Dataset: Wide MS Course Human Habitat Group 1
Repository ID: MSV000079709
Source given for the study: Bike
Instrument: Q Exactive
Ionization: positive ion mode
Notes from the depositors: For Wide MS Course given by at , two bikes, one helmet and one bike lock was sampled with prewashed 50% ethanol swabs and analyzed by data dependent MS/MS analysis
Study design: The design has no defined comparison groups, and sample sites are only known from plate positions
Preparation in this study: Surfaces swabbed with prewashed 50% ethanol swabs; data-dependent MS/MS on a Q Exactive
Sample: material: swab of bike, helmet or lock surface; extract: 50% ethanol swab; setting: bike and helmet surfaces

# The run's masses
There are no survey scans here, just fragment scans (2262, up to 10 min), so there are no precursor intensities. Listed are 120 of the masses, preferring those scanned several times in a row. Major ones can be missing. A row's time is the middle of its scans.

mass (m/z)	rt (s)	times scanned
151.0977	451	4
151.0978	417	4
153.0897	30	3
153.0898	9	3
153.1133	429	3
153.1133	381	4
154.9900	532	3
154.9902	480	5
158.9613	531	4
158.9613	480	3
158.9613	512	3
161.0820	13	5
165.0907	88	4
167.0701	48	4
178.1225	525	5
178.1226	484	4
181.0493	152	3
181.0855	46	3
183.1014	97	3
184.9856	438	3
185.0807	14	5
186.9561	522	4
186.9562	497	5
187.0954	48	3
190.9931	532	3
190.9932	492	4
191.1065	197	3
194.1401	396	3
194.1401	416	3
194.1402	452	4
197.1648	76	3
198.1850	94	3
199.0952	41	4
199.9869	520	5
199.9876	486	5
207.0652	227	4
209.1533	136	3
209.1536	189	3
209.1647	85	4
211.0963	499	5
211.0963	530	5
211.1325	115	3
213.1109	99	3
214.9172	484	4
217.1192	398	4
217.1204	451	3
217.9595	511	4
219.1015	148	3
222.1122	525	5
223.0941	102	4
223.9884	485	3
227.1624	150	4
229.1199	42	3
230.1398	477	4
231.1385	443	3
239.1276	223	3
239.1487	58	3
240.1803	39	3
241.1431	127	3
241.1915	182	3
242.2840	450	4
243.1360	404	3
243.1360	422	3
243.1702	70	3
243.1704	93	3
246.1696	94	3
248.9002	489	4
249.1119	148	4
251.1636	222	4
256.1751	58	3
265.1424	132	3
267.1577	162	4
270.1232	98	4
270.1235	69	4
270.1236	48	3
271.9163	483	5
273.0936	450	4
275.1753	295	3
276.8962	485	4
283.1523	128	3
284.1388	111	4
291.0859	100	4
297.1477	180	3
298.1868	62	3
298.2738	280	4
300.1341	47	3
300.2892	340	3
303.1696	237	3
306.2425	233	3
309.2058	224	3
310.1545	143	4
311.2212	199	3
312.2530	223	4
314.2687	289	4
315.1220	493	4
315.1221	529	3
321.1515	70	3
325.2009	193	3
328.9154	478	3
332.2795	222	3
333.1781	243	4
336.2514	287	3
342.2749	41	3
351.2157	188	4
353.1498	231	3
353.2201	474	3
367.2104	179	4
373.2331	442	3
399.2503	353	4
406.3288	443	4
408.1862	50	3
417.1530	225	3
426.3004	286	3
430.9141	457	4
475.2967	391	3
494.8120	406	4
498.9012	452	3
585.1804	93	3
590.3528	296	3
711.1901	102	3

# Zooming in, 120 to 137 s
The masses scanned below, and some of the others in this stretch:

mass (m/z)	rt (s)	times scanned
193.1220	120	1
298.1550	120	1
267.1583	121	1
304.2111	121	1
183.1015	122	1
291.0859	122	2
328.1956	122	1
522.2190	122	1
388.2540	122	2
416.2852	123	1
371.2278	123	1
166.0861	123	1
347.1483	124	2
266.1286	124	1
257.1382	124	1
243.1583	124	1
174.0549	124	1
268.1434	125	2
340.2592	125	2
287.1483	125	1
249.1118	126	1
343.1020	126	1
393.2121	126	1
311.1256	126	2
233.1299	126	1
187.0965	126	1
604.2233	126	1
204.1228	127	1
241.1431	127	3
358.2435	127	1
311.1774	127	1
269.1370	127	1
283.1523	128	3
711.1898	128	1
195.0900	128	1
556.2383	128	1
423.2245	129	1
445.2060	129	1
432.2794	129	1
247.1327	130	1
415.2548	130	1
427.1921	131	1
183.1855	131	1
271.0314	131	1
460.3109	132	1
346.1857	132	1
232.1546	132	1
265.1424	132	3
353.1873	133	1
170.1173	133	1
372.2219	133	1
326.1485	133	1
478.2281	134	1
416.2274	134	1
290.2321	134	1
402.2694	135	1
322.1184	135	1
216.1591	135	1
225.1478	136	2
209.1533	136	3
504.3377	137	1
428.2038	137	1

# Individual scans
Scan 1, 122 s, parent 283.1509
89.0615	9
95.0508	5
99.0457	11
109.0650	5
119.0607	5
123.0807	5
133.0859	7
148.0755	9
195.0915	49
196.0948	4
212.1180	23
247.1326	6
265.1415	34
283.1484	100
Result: Mass differences fit H2O to 265.1415. Small ions: 133.0859 C6H13O3+. No confident formula. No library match.

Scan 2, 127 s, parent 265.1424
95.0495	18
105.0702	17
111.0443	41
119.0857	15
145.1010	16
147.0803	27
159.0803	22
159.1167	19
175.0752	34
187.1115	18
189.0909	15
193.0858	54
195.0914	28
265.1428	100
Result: Composition C15H21O4+; not identified further. (p = 1.00).
Peaks:
  95.0495 C6H7O+
  105.0702 C8H9+
  111.0443 C6H7O2+
  119.0857 C9H11+
  145.1010 C11H13+
  147.0803 C10H11O+
  159.0803 C11H11O+
  159.1167 C12H15+
  175.0752 C11H11O2+ loss of C4H10O2
  187.1115 C13H15O+ loss of C2H6O3
  189.0909 C12H13O2+ loss of C3H8O2
  193.0858 C11H13O3+ loss of C4H8O
  265.1428 C15H21O4+ precursor

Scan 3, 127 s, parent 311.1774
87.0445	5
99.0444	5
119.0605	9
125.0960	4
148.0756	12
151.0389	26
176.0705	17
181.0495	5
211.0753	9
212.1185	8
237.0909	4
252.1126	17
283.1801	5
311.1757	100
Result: Small ions: 125.0960 C8H13O+, 119.0605 C7H7N2+, 99.0444 C5H7O2+, 87.0445 C4H7O2+. No confident formula. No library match.

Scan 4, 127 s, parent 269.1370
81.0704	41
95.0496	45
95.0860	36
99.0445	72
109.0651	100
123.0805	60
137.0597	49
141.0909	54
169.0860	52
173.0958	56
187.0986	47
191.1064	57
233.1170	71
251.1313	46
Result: Mass differences fit 2 H2O to 233.1170. Small ions: 141.0909 C8H13O2+, 123.0805 C8H11O+, 109.0651 C7H9O+, 99.0445 C5H7O2+, 95.0860 C7H11+, 95.0496 C6H7O+, 81.0704 C6H9+. Ranked ion formulas (unconfirmed): C14H21O5+ 0.24. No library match. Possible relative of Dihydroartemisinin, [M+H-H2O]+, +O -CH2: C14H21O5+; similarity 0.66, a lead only.

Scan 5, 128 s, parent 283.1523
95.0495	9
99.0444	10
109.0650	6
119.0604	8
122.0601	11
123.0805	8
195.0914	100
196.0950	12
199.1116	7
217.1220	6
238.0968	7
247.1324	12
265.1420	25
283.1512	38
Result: Tentative composition C15H23O5+. This ion alone may not settle the call. Much of the strong signal is not assigned to this ion.

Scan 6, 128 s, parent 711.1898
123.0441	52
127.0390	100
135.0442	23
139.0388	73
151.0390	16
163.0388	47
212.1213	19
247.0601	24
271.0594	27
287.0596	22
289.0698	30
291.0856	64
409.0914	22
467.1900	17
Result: Likely formula C35H34O16 ([M+H]+, ion C35H35O16+). (p = 0.97). Likely class: Flavonoids.
Structure candidates for C35H34O16 [M+H]+, most likely first:
  Oc1cc(O)c2c(c1)OC(c1ccc(O)c(O)c1)C(OC1OCC(O)C(O)C1O)C2c1c(O)cc(O)c2c1OC(c1ccc(O)c(O)c1)C(O)C2 (in silico): 16%
  Oc1cc(O)c2c(c1)OC(c1ccc(O)c(O)c1)C(O)C2c1c(OC2OCC(O)C(O)C2O)cc(O)c2c1OC(c1ccc(O)c(O)c1)C(O)C2: 6%
  other: 78%
Peaks:
  123.0441 C7H7O2+
  127.0390 C6H7O3+
  135.0442 C8H7O2+
  139.0388 C7H7O3+
  151.0390 C8H7O3+
  163.0388 C9H7O3+
  247.0601 C13H11O5+
  271.0594 C15H11O5+
  287.0596 C8H15O11+
  289.0698 C15H13O6+
  291.0856 C15H15O6+
  409.0914 C22H17O8+

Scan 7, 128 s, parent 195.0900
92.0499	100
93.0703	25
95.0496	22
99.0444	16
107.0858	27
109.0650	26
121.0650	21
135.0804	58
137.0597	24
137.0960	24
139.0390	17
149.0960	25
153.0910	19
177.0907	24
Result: Small ions: 149.0960 C10H13O+, 139.0390 C7H7O3+, 137.0960 C9H13O+, 135.0804 C9H11O+, 121.0650 C8H9O+, 93.0703 C7H9+, 92.0499 C6H6N+. No confident formula. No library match.

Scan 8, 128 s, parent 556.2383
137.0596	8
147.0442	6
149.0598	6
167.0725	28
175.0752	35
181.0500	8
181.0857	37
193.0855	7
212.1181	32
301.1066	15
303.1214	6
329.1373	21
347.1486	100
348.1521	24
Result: Composition C26H38NO12+; not identified further. (p = 1.00). Likely class: 2-arylbenzofuran flavonoids.
Peaks:
  137.0596 C8H9O2+
  147.0442 C9H7O2+
  149.0598 C9H9O2+
  167.0725 C12H9N+•
  175.0752 C11H11O2+
  181.0500 C9H9O4+
  181.0857 C10H13O3+
  193.0855 C11H13O3+
  301.1066 C17H17O5+
  303.1214 C17H19O5+
  329.1373 C19H21O5+
  347.1486 C19H23O6+

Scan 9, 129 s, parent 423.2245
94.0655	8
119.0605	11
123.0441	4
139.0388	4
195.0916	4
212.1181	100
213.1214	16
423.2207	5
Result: Possibly a dimer of the ion at 212.1181. Small ions: 119.0605 C7H7N2+, 94.0655 C6H8N+. Ranked ion formulas (unconfirmed): C23H32N2NaO4+ 0.08. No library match.

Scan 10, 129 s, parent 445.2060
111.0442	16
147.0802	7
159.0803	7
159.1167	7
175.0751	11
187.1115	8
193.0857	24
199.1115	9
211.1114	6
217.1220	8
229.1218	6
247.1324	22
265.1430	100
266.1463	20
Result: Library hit: CC(C=CC1(O)C2(C)COC1(C)CC(OC1OC(CO)C(O)C(O)C1O)C2)=CC(=O)O; C21H32O10; [M+H]+. A positional isomer or stereoisomer could give the same spectrum. Belongs to Lipids and lipid-like molecules > Prenol lipids.
Peaks:
  111.0442 C6H7O2+
  147.0802 C10H11O+
  159.0803 C11H11O+
  159.1167 C12H15+
  175.0751 C11H11O2+
  187.1115 C13H15O+
  193.0857 C11H13O3+
  199.1115 C14H15O+
  211.1114 C15H15O+
  217.1220 C14H17O2+
  229.1218 C15H17O2+
  247.1324 C15H19O3+
  265.1430 C15H21O4+

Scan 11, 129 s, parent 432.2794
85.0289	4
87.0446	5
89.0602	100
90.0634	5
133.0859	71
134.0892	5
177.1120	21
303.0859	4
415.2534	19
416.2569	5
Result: [M+NH4]+ of C18H38O10, probably Nonaethylene glycol, OCCOCCOCCOCCOCCOCCOCCOCCOCCO. (p = 0.87). Likely class: Organooxygen compounds.
Structure candidates for C18H38O10 [M+NH4]+, most likely first:
  Nonaethylene glycol, OCCOCCOCCOCCOCCOCCOCCOCCOCCO: 87%
  other: 13%
Peaks:
  85.0289 C4H5O2+
  87.0446 C4H7O2+
  89.0602 C4H9O2+ from *CCOCCO
  133.0859 C6H13O3+ from *CCOCCOCCO
  177.1120 C8H17O4+ from *CCOCCOCCOCCO
  415.2534 C18H39O10+ loss of NH3

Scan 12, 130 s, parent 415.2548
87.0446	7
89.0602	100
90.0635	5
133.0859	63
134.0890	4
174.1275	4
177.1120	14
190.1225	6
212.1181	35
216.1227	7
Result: Composition C18H39O10+; not identified further. (p = 1.00). Likely class: Organooxygen compounds.
Peaks:
  87.0446 C4H7O2+
  89.0602 C4H9O2+
  133.0859 C6H13O3+
  177.1120 C8H17O4+

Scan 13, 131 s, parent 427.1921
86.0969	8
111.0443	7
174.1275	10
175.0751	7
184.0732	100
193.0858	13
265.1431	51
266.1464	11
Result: Small ions: 174.1275 C12H16N+, 111.0443 C6H7O2+, 86.0969 C5H12N+. No confident formula. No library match.

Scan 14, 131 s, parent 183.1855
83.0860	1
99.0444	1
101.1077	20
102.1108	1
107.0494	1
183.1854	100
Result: Tentative composition C11H23N2+. This scan alone may not settle the call. (p = 0.76).
Peaks:
  83.0860 C6H11+
  101.1077 C5H13N2+ loss of C6H10
  183.1854 C11H23N2+ precursor

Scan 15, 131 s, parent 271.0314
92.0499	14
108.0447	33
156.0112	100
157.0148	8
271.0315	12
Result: C9H10N4O2S2, seen as [M+H]+. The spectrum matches sulfamethizole, Cc1nnc(NS(=O)(=O)c2ccc(N)cc2)s1 (MSI level 2). No standard was run, so an isomer is possible. Class: Benzene and substituted derivatives.
Peaks:
  92.0499 C6H6N+ from *c1ccc(N)cc1
  108.0447 C6H6NO+
  156.0112 C6H6NO2S+ from *S(=O)(=O)c1ccc(N)cc1
  271.0315 C9H11N4O2S2+ precursor

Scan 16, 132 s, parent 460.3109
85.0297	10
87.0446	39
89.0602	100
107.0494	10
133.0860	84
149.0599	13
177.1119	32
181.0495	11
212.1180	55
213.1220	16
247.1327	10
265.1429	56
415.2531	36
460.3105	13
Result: Likely formula C20H42O10 ([M+NH4]+, ion C20H46NO10+). (p = 0.82).
Structure candidates for C20H42O10 [M+NH4]+, most likely first:
  PEG-10EO, CCOCCOCCOCCOCCOCCOCCOCCOCCOCCO: 16%
  CCC(O)COCCOCCOCCOCCOCCOCCOCCOCCO: 6%
  other: 78%
Peaks:
  87.0446 C4H7O2+
  89.0602 C4H9O2+
  107.0494 C7H7O+
  133.0860 C6H13O3+
  149.0599 C9H9O2+
  177.1119 C8H17O4+
  181.0495 C9H9O4+
  247.1327 C15H19O3+
  415.2531 C18H39O10+ loss of C2H7N
  460.3105 C20H46NO10+ precursor

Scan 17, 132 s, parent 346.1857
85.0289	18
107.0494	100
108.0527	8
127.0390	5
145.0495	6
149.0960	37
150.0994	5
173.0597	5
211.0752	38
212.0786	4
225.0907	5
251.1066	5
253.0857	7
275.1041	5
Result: Likely formula C16H24O7 ([M+NH4]+, ion C16H28NO7+). (p = 0.99).
Structure candidates for C16H24O7 [M+NH4]+, most likely first:
  Rhododendrin, CC(CCc1ccc(O)cc1)OC1OC(CO)C(O)C(O)C1O: 46%
  CC(O)CCc1ccc(OC2OC(CO)C(O)C(O)C2O)cc1: 17%
  other: 37%
Peaks:
  85.0289 C4H5O2+
  107.0494 C7H7O+
  127.0390 C6H7O3+
  145.0495 C6H9O4+
  149.0960 C10H13O+
  173.0597 C11H9O2+

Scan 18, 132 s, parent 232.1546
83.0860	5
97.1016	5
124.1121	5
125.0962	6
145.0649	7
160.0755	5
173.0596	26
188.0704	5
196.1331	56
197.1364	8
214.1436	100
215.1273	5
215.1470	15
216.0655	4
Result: Composition C11H22NO4+; not identified further. (p = 1.00).
Peaks:
  83.0860 C6H11+
  97.1016 C7H13+
  124.1121 C8H14N+
  125.0962 C8H13O+
  196.1331 C11H18NO2+ loss of 2 H2O
  214.1436 C11H20NO3+ loss of H2O
  215.1273 C11H19O4+ loss of NH3

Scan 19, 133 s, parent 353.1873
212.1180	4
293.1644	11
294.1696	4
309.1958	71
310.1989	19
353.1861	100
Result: Ranked ion formulas (unconfirmed): C21H25N2O3+ 0.14. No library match.

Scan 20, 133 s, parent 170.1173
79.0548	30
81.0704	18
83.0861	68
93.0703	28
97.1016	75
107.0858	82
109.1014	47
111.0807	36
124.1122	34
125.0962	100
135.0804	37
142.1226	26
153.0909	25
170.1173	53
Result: Composition C9H16NO2+; not identified further. (p = 1.00).
Structure candidates for C9H17NO3 [M+H-H2O]+, most likely first:
  9-amino-9-oxononanoic acid, NC(=O)CCCCCCCC(=O)O: 10%
  other: 90%
Peaks:
  79.0548 C6H7+ loss of C3H9NO2
  81.0704 C6H9+ loss of C3H7NO2
  83.0861 C6H11+ loss of C3H5NO2
  93.0703 C7H9+ loss of C2H7NO2
  97.1016 C7H13+ loss of C2H3NO2
  107.0858 C8H11+ loss of CH5NO2
  109.1014 C8H13+ loss of CH3NO2
  111.0807 C7H11O+ loss of C2H5NO
  124.1122 C8H14N+ loss of CH2O2
  125.0962 C8H13O+ loss of CH3NO
  135.0804 C9H11O+ loss of H2O + NH3
  142.1226 C8H16NO+ loss of CO
  153.0909 C9H13O2+ loss of NH3
  170.1173 C9H16NO2+ precursor

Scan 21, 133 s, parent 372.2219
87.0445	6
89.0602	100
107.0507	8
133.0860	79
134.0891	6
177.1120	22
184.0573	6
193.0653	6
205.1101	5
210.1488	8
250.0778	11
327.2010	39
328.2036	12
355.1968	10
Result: Likely formula C15H30O9 ([M+NH4]+, ion C15H34NO9+). (p = 0.93).
Structure candidates for C15H30O9 [M+NH4]+, most likely first:
  O=C(O)CCOCCOCCOCCOCCOCCOCCO: 43%
  COC(=O)COCCOCCOCCOCCOCCOCCO: 9%
  other: 48%
Peaks:
  87.0445 C4H7O2+
  89.0602 C4H9O2+
  133.0860 C6H13O3+
  177.1120 C8H17O4+
  210.1488 C12H20NO2+
  327.2010 C14H31O8+ loss of CH3NO
  355.1968 C15H31O9+ loss of NH3

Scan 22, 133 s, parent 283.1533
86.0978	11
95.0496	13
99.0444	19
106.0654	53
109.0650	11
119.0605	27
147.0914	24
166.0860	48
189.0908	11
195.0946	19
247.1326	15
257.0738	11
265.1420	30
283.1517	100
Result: Mass differences fit H2O to 265.1420, 2 H2O to 247.1326. Small ions: 147.0914 C9H11N2+, 119.0605 C7H7N2+, 109.0650 C7H9O+, 106.0654 C7H8N+, 99.0444 C5H7O2+, 95.0496 C6H7O+. No confident formula. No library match.

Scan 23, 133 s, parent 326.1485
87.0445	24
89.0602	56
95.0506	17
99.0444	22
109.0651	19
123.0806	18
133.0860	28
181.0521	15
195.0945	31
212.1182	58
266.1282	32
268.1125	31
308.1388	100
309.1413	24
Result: Mass differences fit H2O to 308.1388, C2H4O2 to 266.1282. Small ions: 133.0860 C6H13O3+, 123.0806 C8H11O+, 109.0651 C7H9O+, 99.0444 C5H7O2+, 89.0602 C4H9O2+, 87.0445 C4H7O2+. No confident formula. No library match.

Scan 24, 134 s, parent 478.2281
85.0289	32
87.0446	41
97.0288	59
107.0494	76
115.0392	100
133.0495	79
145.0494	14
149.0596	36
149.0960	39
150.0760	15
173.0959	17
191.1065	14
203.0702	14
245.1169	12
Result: Level 2: C21H32O11 | [M+NH4]+ | c1cc(CCC(C)OC2OC(COC3OCC(O)(CO)C3O)C(O)C(O)C2O)ccc1O A positional isomer or stereoisomer could give the same spectrum. Compound class: Lipids and lipid-like molecules > Fatty Acyls.
Peaks:
  85.0289 C4H5O2+
  87.0446 C4H7O2+
  97.0288 C5H5O2+
  107.0494 C7H7O+
  115.0392 C5H7O3+
  133.0495 C5H9O4+
  145.0494 C6H9O4+
  149.0596 C9H9O2+
  149.0960 C10H13O+
  150.0760 C5H12NO4+
  173.0959 C12H13O+
  191.1065 C12H15O2+
  203.0702 C12H11O3+
  245.1169 C15H17O3+

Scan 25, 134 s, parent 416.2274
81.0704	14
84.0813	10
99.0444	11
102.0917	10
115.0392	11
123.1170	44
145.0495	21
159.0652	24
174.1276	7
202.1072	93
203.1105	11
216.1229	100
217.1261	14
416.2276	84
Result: Likely formula C20H33NO8 ([M+H]+, ion C20H34NO8+). (p = 0.95).
Peaks:
  81.0704 C6H9+
  84.0813 C5H10N+
  99.0444 C5H7O2+
  102.0917 C5H12NO+
  115.0392 C5H7O3+
  123.1170 C9H15+
  145.0495 C6H9O4+
  159.0652 C7H11O4+
  174.1276 C12H16N+
  202.1072 C9H16NO4+
  216.1229 C10H18NO4+
  416.2276 C20H34NO8+ precursor

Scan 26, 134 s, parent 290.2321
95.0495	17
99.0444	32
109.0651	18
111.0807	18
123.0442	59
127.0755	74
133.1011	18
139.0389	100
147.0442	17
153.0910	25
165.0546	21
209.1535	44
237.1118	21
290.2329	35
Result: Likely formula C15H31NO4 ([M+H]+, ion C15H32NO4+). This scan alone may not settle the call. (p = 0.72).
Peaks:
  95.0495 C6H7O+
  99.0444 C5H7O2+
  109.0651 C7H9O+
  111.0807 C7H11O+
  123.0442 C7H7O2+
  127.0755 C7H11O2+
  133.1011 C10H13+
  153.0910 C9H13O2+
  209.1535 C13H21O2+
  290.2329 C15H32NO4+ precursor

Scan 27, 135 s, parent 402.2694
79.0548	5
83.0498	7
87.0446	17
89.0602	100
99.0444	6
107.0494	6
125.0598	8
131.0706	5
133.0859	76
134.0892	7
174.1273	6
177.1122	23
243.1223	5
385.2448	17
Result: Likely formula C17H36O9 ([M+NH4]+, ion C17H40NO9+). (p = 0.95). Likely class: Organooxygen compounds.
Structure candidates for C17H36O9 [M+NH4]+, most likely first:
  COCCOCCOCCOCCOCCOCCOCCOCCO: 10%
  CC(O)COCCOCCOCCOCCOCCOCCOCCO: 4%
  OCCCOCCOCCOCCOCCOCCOCCOCCO (in silico): 3%
  other: 83%
Peaks:
  79.0548 C6H7+
  83.0498 C5H7O+
  87.0446 C4H7O2+
  89.0602 C4H9O2+
  99.0444 C5H7O2+
  107.0494 C7H7O+
  125.0598 C7H9O2+
  131.0706 C6H11O3+
  133.0859 C6H13O3+
  174.1273 C12H16N+
  177.1122 C8H17O4+
  385.2448 C17H37O9+ loss of NH3

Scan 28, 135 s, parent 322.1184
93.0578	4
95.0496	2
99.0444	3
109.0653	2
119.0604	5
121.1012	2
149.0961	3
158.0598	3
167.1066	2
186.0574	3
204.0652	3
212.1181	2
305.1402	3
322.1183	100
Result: Small ions: 149.0961 C10H13O+, 121.1012 C9H13+, 119.0604 C7H7N2+, 109.0653 C7H9O+, 99.0444 C5H7O2+, 95.0496 C6H7O+. No confident formula. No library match.

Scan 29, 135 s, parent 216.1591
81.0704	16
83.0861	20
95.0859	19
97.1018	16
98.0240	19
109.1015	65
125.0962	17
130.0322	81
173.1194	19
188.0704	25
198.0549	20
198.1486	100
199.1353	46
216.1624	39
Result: Composition C11H22NO3+; not identified further. (p = 0.98).
Structure candidates for C11H21NO3 [M+H]+, most likely first:
  N-(4-oxo-nonanoyl)-ethanolamine, CCCCCC(=O)CCC(=O)NCCO: 17%
  other: 83%
Peaks:
  81.0704 C6H9+
  83.0861 C6H11+
  95.0859 C7H11+
  97.1018 C7H13+
  98.0240 C4H4NO2+
  109.1015 C8H13+
  125.0962 C8H13O+ loss of C3H9NO2
  198.1486 C11H20NO2+ loss of H2O

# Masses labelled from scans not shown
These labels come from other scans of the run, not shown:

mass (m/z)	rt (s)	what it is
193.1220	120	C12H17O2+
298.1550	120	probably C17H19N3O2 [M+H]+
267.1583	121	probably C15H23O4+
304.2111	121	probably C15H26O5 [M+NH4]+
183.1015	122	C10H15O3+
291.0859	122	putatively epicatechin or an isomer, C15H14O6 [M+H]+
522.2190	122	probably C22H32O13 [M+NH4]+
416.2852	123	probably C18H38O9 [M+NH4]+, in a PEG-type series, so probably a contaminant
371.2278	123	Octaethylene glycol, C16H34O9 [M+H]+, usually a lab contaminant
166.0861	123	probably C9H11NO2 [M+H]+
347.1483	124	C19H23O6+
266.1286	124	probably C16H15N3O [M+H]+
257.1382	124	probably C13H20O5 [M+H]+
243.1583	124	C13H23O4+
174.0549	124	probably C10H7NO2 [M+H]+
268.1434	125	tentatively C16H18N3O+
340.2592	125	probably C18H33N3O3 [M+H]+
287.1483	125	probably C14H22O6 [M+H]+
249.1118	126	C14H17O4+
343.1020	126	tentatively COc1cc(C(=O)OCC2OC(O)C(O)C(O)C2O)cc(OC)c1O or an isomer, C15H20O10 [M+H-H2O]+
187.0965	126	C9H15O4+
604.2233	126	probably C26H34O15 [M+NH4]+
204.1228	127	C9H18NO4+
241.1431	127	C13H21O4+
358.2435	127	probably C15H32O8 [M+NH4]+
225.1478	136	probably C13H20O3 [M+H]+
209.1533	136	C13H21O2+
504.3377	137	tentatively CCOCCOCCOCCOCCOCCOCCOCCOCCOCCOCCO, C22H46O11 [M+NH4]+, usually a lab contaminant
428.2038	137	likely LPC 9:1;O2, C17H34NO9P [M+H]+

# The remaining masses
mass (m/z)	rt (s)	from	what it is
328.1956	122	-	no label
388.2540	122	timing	probably [M+NH4]+ of the molecule that gives 371.2278 (Octaethylene glycol), usually a lab contaminant
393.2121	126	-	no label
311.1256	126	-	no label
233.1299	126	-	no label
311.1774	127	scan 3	no label
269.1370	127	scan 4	no label
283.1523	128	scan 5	tentatively C15H23O5+ (the spectrum may be mixed)
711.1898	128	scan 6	probably C35H34O16 [M+H]+
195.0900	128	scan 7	no label
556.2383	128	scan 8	C26H38NO12+
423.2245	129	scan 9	no label
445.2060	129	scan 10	putatively CC(C=CC1(O)C2(C)COC1(C)CC(OC1OC(CO)C(O)C(O)C1O)C2)=CC(=O)O or an isomer, C21H32O10 [M+H]+
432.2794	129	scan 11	likely Nonaethylene glycol, C18H38O10 [M+NH4]+, usually a lab contaminant
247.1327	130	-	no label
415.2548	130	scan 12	C18H39O10+, in a PEG-type series, so probably a contaminant
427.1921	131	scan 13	no label
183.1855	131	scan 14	tentatively C11H23N2+
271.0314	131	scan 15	putatively sulfamethizole, C9H10N4O2S2 [M+H]+, often an added standard
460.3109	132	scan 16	probably C20H42O10 [M+NH4]+, in a PEG-type series, so probably a contaminant
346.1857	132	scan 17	probably C16H24O7 [M+NH4]+
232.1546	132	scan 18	C11H22NO4+
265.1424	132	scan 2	C15H21O4+
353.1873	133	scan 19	no label
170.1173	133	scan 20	C9H16NO2+
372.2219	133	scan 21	probably C15H30O9 [M+NH4]+
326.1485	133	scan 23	no label
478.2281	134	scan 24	putatively CC(CCc1ccc(O)cc1)OC1OC(COC2OCC(O)(CO)C2O)C(O)C(O)C1O or an isomer, C21H32O11 [M+NH4]+
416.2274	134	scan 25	probably C20H33NO8 [M+H]+
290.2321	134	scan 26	probably C15H31NO4 [M+H]+
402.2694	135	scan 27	probably C17H36O9 [M+NH4]+
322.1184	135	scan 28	no label
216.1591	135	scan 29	C11H22NO3+

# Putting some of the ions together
- At 123 s, 2 masses probably come from one molecule, Octaethylene glycol (C16H34O9), usually a lab contaminant: 371.2278 [M+H]+ and 388.2540 [M+NH4]+.